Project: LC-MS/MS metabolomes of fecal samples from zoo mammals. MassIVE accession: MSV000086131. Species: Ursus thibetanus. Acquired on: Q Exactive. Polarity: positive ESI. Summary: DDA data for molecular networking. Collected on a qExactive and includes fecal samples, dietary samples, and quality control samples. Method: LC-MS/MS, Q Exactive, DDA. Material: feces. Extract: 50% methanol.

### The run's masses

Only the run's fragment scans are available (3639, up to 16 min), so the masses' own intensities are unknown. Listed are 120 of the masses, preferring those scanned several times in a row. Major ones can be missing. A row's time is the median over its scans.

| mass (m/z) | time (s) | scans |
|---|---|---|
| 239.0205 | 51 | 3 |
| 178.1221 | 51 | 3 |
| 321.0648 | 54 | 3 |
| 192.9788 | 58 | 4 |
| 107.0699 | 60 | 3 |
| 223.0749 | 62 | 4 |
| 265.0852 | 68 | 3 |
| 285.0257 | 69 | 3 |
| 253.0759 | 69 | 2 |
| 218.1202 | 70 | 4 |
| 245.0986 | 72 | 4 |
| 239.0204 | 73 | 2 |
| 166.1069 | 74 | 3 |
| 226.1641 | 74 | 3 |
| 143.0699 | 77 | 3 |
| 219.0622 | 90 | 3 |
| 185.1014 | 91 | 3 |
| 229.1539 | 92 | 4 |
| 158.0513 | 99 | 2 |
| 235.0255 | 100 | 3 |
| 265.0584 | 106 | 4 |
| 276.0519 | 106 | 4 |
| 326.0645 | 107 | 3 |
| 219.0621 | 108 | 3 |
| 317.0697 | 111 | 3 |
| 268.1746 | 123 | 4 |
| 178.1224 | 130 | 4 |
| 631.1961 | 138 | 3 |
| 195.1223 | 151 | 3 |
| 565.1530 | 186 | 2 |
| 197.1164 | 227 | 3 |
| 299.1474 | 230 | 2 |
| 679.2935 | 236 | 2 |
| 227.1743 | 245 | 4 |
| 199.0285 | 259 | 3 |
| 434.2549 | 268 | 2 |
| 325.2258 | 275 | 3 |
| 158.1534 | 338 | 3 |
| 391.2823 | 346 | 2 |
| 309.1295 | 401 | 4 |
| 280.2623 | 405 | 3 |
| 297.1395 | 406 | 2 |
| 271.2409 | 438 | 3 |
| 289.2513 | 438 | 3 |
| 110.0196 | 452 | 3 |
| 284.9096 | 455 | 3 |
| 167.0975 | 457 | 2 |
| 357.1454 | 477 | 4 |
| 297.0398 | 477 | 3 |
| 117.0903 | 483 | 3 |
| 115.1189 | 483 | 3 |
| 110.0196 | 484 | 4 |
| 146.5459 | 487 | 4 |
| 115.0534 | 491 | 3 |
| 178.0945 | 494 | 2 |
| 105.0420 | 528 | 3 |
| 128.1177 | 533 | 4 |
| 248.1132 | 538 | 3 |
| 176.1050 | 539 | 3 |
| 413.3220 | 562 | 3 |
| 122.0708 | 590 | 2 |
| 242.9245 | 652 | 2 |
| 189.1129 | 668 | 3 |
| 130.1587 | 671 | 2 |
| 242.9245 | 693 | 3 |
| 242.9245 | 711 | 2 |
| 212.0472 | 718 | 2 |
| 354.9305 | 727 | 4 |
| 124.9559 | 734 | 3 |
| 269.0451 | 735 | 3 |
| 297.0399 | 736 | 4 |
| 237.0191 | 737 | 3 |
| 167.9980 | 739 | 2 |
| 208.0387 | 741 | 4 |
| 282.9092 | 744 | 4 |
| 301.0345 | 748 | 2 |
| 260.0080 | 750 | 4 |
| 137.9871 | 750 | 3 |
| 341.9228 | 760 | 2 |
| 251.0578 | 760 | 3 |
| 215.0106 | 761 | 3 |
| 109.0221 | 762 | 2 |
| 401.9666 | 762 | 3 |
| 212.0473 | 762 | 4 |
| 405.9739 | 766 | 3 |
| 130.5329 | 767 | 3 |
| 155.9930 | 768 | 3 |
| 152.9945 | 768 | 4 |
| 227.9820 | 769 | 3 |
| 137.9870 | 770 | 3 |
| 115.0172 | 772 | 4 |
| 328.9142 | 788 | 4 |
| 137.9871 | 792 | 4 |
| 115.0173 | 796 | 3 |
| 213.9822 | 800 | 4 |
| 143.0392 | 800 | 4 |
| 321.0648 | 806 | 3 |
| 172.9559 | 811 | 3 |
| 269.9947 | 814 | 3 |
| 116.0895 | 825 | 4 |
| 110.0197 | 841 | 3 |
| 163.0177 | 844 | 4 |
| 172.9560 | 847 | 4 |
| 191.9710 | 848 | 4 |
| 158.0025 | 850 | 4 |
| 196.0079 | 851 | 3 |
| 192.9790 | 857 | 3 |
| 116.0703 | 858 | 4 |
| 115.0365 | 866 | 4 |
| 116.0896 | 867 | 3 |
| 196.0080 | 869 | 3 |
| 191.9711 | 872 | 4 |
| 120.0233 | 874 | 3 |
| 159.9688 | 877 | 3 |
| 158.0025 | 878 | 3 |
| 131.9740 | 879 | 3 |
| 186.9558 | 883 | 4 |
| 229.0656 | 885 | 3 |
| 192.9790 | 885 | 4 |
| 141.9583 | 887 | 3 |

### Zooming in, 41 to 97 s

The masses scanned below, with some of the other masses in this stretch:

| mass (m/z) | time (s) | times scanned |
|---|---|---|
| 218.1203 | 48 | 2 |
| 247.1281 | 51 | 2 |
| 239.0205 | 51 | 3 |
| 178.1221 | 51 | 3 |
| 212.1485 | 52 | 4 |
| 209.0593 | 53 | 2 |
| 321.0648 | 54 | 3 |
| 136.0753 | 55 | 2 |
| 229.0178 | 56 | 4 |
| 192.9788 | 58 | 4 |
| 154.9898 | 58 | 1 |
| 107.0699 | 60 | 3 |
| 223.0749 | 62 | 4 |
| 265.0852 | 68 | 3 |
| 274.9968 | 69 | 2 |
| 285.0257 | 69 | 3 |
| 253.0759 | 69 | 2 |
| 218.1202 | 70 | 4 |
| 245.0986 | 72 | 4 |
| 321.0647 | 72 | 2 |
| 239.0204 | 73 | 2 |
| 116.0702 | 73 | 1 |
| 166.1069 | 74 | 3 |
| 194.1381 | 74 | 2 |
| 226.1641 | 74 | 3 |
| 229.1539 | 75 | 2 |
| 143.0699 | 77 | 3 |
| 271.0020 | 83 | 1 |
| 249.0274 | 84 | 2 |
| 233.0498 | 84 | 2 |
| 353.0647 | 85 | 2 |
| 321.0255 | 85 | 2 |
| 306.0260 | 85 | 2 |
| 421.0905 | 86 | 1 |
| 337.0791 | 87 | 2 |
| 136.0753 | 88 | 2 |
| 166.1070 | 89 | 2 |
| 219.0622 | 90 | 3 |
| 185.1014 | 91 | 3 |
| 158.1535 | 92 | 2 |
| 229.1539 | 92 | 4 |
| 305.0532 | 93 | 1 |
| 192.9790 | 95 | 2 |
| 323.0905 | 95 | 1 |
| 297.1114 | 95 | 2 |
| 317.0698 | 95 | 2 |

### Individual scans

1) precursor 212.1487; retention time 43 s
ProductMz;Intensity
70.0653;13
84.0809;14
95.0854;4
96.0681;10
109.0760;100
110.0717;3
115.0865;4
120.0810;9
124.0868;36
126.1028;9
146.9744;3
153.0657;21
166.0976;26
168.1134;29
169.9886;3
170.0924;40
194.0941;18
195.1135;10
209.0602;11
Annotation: By mass alone: 166.0976 C8H12N3O+, 124.0868 C6H10N3+, 109.0760 C6H9N2+, 84.0809 C5H10N+, 70.0653 C4H8N+.

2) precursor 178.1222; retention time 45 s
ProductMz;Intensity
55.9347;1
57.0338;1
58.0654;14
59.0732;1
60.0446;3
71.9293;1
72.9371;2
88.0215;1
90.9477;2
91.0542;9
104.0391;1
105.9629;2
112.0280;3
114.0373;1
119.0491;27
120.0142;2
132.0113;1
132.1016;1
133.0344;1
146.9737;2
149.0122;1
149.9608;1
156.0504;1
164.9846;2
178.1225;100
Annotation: Likely formula C11H15NO ([M+H]+, ion C11H16NO+). Estimated probability 0.82.
Peaks: m/z 58.0654 C3H8N+ loss of C8H8O | m/z 60.0446 C2H6NO+ loss of C9H10 | m/z 91.0542 C7H7+ loss of C4H9NO | m/z 119.0491 C8H7O+ loss of C3H9N | m/z 178.1225 precursor

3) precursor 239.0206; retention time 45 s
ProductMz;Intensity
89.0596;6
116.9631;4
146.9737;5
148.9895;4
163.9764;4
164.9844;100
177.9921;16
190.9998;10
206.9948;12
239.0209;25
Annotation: Reads as iron adduct ion (FeC6H15O6+). Estimated probability 0.93.

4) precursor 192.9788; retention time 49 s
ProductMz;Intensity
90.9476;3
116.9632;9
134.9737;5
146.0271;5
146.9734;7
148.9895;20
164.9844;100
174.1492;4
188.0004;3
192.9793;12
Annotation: Reads as inorganic or metal-containing ion. Estimated probability 0.80.

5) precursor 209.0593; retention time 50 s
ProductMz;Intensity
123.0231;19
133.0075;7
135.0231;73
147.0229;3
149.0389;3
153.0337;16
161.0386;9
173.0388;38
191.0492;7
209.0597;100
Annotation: Reads as calcium adduct ion (CaC8H13N2O2+). A better scan would help confirm this. Estimated probability 0.69.

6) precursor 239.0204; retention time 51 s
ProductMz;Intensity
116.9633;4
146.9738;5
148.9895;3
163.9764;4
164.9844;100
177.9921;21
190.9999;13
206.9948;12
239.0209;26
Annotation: Reads as iron adduct ion (FeC6H15O6+). Estimated probability 0.93.

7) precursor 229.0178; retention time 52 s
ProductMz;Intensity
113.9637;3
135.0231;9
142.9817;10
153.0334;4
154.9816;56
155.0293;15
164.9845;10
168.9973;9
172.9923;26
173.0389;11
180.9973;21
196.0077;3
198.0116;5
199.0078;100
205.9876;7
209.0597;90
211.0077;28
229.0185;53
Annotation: Losses from the precursor: H2O to 211.0077, CH2O to 199.0078.

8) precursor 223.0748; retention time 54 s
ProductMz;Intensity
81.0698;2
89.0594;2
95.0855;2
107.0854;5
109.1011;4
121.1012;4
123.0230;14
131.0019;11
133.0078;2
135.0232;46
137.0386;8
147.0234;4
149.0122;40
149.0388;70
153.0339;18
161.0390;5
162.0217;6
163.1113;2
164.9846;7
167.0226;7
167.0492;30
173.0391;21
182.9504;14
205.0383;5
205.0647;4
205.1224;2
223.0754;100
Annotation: Tentative composition C10H16NaO2S+. This ion alone may not settle the call. Estimated probability 0.72.
Peaks: m/z 107.0854 C8H11+ loss of C2H5NaO2S | m/z 109.1011 C8H13+ loss of C2H3NaO2S | m/z 121.1012 C9H13+ loss of CH3NaO2S | m/z 123.0230 C5H8NaS+ loss of C5H8O2 | m/z 135.0232 C6H8NaS+ loss of C4H8O2 | m/z 137.0386 C6H10NaS+ loss of C4H6O2 | m/z 147.0234 C7H8NaS+ loss of C3H8O2 | m/z 149.0388 C7H10NaS+ loss of C3H6O2 | m/z 153.0339 C6H10NaOS+ loss of C4H6O | m/z 161.0390 C8H10NaS+ loss of C2H6O2 | m/z 167.0492 C7H12NaOS+ loss of C3H4O | m/z 205.0647 C10H14NaOS+ loss of H2O | m/z 223.0754 precursor

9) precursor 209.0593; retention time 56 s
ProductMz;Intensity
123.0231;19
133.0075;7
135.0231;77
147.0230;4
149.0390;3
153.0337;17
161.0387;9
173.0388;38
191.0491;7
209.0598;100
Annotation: Reads as calcium adduct ion (CaC8H13N2O2+). A better scan would help confirm this. Estimated probability 0.69.

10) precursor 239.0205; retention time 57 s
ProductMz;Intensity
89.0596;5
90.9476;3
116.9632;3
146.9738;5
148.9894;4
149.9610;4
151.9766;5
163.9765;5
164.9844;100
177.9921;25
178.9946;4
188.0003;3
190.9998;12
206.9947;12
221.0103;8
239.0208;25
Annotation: Reads as iron adduct ion (FeC6H15O6+). Estimated probability 0.93.

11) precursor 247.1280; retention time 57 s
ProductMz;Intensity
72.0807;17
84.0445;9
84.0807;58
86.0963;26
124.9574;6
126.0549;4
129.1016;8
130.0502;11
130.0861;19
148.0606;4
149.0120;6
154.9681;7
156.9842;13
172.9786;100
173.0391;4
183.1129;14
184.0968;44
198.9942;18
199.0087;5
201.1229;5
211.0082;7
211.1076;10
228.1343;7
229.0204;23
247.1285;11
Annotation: Likely formula C10H18N2O5 ([M+H]+, ion C10H19N2O5+). Estimated probability 0.78. Class: Carboxylic acids and derivatives.
Possible structures for C10H18N2O5 [M+H]+ (probability): 6-amino-2-(3-carboxypropanoylamino)hexanoic acid, NCCCCC(NC(=O)CCC(=O)O)C(=O)O (0.07) | gamma-glutamylvaline, CC(C)C(NC(=O)CCC(N)C(=O)O)C(=O)O (0.06) | none of these (0.87)
Peaks: m/z 72.0807 C4H10N+ loss of C6H9NO5 | m/z 84.0445 C4H6NO+ loss of C6H13NO4 | m/z 84.0807 C5H10N+ loss of C5H9NO5 | m/z 86.0963 C5H12N+ loss of C5H7NO5 | m/z 126.0549 C6H8NO2+ loss of C4H11NO3 | m/z 129.1016 C6H13N2O+ loss of C4H6O4 | m/z 130.0502 C5H8NO3+ loss of C5H11NO2 | m/z 130.0861 C6H12NO2+ loss of C4H7NO3 | m/z 148.0606 C5H10NO4+ loss of C5H9NO | m/z 183.1129 C9H15N2O2+ loss of CH2O2 + H2O | m/z 184.0968 C9H14NO3+ loss of CH5NO2 | m/z 201.1229 C9H17N2O3+ loss of CH2O2 | m/z 211.1076 C10H15N2O3+ loss of 2 H2O | m/z 247.1285 precursor

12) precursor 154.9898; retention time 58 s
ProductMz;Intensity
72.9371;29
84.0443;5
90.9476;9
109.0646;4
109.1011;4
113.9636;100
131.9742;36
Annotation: Reads as inorganic or metal-containing ion. Estimated probability 0.80.

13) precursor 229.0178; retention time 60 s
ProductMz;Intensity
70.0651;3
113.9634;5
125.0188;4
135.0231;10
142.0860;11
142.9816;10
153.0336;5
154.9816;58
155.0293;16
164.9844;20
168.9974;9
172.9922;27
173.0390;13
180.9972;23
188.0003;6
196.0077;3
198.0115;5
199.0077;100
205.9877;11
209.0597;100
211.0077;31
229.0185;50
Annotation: Losses from the precursor: H2O to 211.0077, CH2O to 199.0077.

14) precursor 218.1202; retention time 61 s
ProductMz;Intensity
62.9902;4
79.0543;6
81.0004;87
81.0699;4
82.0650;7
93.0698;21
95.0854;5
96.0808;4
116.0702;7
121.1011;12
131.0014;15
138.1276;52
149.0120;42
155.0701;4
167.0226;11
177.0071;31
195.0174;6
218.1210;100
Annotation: Tentative composition C10H20NO2S+. Estimated probability 0.58.
Possible structures for C10H19NO2S [M+H]+ (probability): 9-methylsulfonylnonanenitrile, CS(=O)(=O)CCCCCCCCC#N (0.44) | none of these (0.56)
Peaks: m/z 62.9902 CH3OS+ loss of C9H17NO | m/z 79.0543 C6H7+ | m/z 81.0004 CH5O2S+ loss of C9H15N | m/z 81.0699 C6H9+ loss of C4H11NO2S | m/z 82.0650 C5H8N+ loss of C5H12O2S | m/z 93.0698 C7H9+ | m/z 95.0854 C7H11+ loss of C3H9NO2S | m/z 96.0808 C6H10N+ loss of C4H10O2S | m/z 116.0702 C5H10NO2+ loss of C5H10S | m/z 121.1011 C9H13+ | m/z 138.1276 C9H16N+ loss of CH4O2S | m/z 218.1210 precursor

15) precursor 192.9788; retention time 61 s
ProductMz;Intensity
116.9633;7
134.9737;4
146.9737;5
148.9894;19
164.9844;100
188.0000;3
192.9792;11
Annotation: Reads as inorganic or metal-containing ion. Estimated probability 0.80.

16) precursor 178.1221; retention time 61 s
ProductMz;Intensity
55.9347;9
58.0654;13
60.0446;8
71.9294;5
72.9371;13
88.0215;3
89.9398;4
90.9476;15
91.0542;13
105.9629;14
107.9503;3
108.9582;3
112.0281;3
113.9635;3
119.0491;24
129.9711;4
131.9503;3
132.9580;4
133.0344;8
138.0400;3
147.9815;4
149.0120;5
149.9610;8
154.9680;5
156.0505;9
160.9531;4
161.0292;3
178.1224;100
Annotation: Tentative composition C11H16NO+.

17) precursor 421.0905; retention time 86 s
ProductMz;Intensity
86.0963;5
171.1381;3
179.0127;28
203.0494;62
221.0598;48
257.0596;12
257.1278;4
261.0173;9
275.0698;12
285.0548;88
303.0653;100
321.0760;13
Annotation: Candidate ion formulas, none certain: C23H17O8+ 0.81. Assuming C23H17O8+: fragment formulas: 321.0760 C19H13O5+, 303.0653 C19H11O4+, 275.0698 C18H11O3+, 221.0598 C15H9O2+.

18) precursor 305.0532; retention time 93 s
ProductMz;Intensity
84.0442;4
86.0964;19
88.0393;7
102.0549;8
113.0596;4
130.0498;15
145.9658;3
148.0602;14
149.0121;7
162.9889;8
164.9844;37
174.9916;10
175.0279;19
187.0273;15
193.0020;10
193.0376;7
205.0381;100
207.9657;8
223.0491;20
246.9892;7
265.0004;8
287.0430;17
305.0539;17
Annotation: Losses from the precursor: H2O to 287.0430. By mass alone: 148.0602 C5H10NO4+, 130.0498 C5H8NO3+, 102.0549 C4H8NO2+, 88.0393 C3H6NO2+, 86.0964 C5H12N+.

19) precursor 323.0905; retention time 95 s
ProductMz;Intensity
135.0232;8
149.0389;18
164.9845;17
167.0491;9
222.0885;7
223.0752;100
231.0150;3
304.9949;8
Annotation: Tentative composition C19H15O5+. Estimated probability 0.55.
Peaks: m/z 167.0491 C12H7O+ loss of C7H8O4 | m/z 223.0752 C15H11O2+ loss of C4H4O3

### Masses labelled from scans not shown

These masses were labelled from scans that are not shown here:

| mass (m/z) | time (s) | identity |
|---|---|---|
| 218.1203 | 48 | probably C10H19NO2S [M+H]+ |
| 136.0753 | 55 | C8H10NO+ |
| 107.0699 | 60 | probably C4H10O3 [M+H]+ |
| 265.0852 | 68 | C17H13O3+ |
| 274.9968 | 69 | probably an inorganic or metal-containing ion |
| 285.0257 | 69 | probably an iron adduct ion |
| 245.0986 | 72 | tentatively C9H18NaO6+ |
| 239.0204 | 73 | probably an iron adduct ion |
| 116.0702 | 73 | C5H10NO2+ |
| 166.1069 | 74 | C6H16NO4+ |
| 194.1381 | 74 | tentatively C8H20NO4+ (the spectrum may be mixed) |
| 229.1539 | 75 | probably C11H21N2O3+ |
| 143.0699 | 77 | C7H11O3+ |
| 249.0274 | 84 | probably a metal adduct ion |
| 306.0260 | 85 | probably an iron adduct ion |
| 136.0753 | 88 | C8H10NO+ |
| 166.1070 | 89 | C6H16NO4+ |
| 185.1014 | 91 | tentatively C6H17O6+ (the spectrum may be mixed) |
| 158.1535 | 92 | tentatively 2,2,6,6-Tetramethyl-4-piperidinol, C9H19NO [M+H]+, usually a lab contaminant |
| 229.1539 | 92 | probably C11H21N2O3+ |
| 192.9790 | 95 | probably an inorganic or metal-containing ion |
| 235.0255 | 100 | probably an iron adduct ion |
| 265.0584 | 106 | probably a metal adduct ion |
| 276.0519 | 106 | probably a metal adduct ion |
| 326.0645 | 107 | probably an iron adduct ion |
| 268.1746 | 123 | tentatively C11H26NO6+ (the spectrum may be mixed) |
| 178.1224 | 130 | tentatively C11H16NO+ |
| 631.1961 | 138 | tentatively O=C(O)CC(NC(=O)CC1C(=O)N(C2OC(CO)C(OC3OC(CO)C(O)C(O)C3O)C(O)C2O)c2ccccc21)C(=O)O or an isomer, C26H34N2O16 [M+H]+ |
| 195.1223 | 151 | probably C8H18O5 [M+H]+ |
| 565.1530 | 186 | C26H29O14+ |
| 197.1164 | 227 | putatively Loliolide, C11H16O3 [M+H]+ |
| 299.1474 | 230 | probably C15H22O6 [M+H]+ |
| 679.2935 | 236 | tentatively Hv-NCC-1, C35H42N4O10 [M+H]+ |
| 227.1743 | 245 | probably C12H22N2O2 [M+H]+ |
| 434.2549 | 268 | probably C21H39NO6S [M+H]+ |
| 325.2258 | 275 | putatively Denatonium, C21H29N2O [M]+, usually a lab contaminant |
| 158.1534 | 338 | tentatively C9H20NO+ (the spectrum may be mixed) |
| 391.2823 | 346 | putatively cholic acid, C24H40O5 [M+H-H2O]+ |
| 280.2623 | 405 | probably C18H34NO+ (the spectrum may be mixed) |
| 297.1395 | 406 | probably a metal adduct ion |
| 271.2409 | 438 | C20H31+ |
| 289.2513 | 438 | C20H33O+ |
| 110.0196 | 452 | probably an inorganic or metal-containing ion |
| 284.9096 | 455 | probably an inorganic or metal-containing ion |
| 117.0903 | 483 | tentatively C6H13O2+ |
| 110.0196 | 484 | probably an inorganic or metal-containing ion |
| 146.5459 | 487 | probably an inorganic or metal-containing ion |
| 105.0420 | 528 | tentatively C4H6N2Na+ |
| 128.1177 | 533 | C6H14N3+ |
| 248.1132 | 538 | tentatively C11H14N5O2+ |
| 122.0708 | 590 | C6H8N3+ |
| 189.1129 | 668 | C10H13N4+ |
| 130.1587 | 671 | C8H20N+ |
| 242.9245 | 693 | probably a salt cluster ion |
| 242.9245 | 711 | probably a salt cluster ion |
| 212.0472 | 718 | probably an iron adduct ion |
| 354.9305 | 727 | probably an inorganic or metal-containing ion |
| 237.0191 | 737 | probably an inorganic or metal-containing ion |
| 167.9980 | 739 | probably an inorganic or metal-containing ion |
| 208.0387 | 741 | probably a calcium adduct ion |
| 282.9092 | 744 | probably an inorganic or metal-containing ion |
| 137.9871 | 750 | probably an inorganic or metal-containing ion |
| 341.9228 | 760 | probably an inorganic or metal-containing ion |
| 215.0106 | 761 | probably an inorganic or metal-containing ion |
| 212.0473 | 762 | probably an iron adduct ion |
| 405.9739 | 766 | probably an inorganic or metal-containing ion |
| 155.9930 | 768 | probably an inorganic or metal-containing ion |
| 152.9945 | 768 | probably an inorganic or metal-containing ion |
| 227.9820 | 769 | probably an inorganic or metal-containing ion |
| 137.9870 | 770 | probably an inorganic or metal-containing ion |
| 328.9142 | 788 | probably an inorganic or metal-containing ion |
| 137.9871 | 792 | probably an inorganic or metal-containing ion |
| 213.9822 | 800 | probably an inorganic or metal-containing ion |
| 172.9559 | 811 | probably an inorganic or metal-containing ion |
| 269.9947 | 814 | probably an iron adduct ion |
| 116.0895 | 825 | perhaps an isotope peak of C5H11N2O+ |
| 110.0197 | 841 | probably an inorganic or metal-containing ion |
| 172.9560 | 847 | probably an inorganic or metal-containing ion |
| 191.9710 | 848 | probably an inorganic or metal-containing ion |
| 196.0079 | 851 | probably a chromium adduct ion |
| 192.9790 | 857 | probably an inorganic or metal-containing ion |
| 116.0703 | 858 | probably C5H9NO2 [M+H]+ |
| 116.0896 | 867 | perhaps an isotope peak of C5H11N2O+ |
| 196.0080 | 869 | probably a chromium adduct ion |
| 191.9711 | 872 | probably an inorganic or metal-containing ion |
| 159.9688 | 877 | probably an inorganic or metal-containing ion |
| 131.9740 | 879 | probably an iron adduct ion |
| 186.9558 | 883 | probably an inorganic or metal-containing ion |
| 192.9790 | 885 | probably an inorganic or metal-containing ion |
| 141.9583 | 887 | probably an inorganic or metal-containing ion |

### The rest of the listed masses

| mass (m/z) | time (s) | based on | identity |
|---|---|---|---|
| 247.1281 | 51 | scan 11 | probably C10H18N2O5 [M+H]+ |
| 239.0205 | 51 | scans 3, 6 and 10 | probably an iron adduct ion |
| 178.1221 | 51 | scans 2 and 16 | probably C11H15NO [M+H]+ |
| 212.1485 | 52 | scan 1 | unknown |
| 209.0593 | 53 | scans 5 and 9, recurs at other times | probably a calcium adduct ion (perhaps background, or a peak's tail) |
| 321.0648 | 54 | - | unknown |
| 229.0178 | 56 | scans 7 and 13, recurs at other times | unknown (perhaps background, or a peak's tail) |
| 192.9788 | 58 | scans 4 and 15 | probably an inorganic or metal-containing ion |
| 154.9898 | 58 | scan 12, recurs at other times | probably an inorganic or metal-containing ion (perhaps background, or a peak's tail) |
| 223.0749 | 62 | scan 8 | tentatively C10H16NaO2S+ |
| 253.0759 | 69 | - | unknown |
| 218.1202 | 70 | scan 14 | tentatively C10H20NO2S+ |
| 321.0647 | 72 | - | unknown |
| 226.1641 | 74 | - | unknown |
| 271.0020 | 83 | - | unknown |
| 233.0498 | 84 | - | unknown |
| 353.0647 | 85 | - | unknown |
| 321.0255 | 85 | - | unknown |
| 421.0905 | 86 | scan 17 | unknown |
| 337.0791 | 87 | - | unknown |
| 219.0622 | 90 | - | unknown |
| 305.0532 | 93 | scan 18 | unknown |
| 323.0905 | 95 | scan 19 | tentatively C19H15O5+ |
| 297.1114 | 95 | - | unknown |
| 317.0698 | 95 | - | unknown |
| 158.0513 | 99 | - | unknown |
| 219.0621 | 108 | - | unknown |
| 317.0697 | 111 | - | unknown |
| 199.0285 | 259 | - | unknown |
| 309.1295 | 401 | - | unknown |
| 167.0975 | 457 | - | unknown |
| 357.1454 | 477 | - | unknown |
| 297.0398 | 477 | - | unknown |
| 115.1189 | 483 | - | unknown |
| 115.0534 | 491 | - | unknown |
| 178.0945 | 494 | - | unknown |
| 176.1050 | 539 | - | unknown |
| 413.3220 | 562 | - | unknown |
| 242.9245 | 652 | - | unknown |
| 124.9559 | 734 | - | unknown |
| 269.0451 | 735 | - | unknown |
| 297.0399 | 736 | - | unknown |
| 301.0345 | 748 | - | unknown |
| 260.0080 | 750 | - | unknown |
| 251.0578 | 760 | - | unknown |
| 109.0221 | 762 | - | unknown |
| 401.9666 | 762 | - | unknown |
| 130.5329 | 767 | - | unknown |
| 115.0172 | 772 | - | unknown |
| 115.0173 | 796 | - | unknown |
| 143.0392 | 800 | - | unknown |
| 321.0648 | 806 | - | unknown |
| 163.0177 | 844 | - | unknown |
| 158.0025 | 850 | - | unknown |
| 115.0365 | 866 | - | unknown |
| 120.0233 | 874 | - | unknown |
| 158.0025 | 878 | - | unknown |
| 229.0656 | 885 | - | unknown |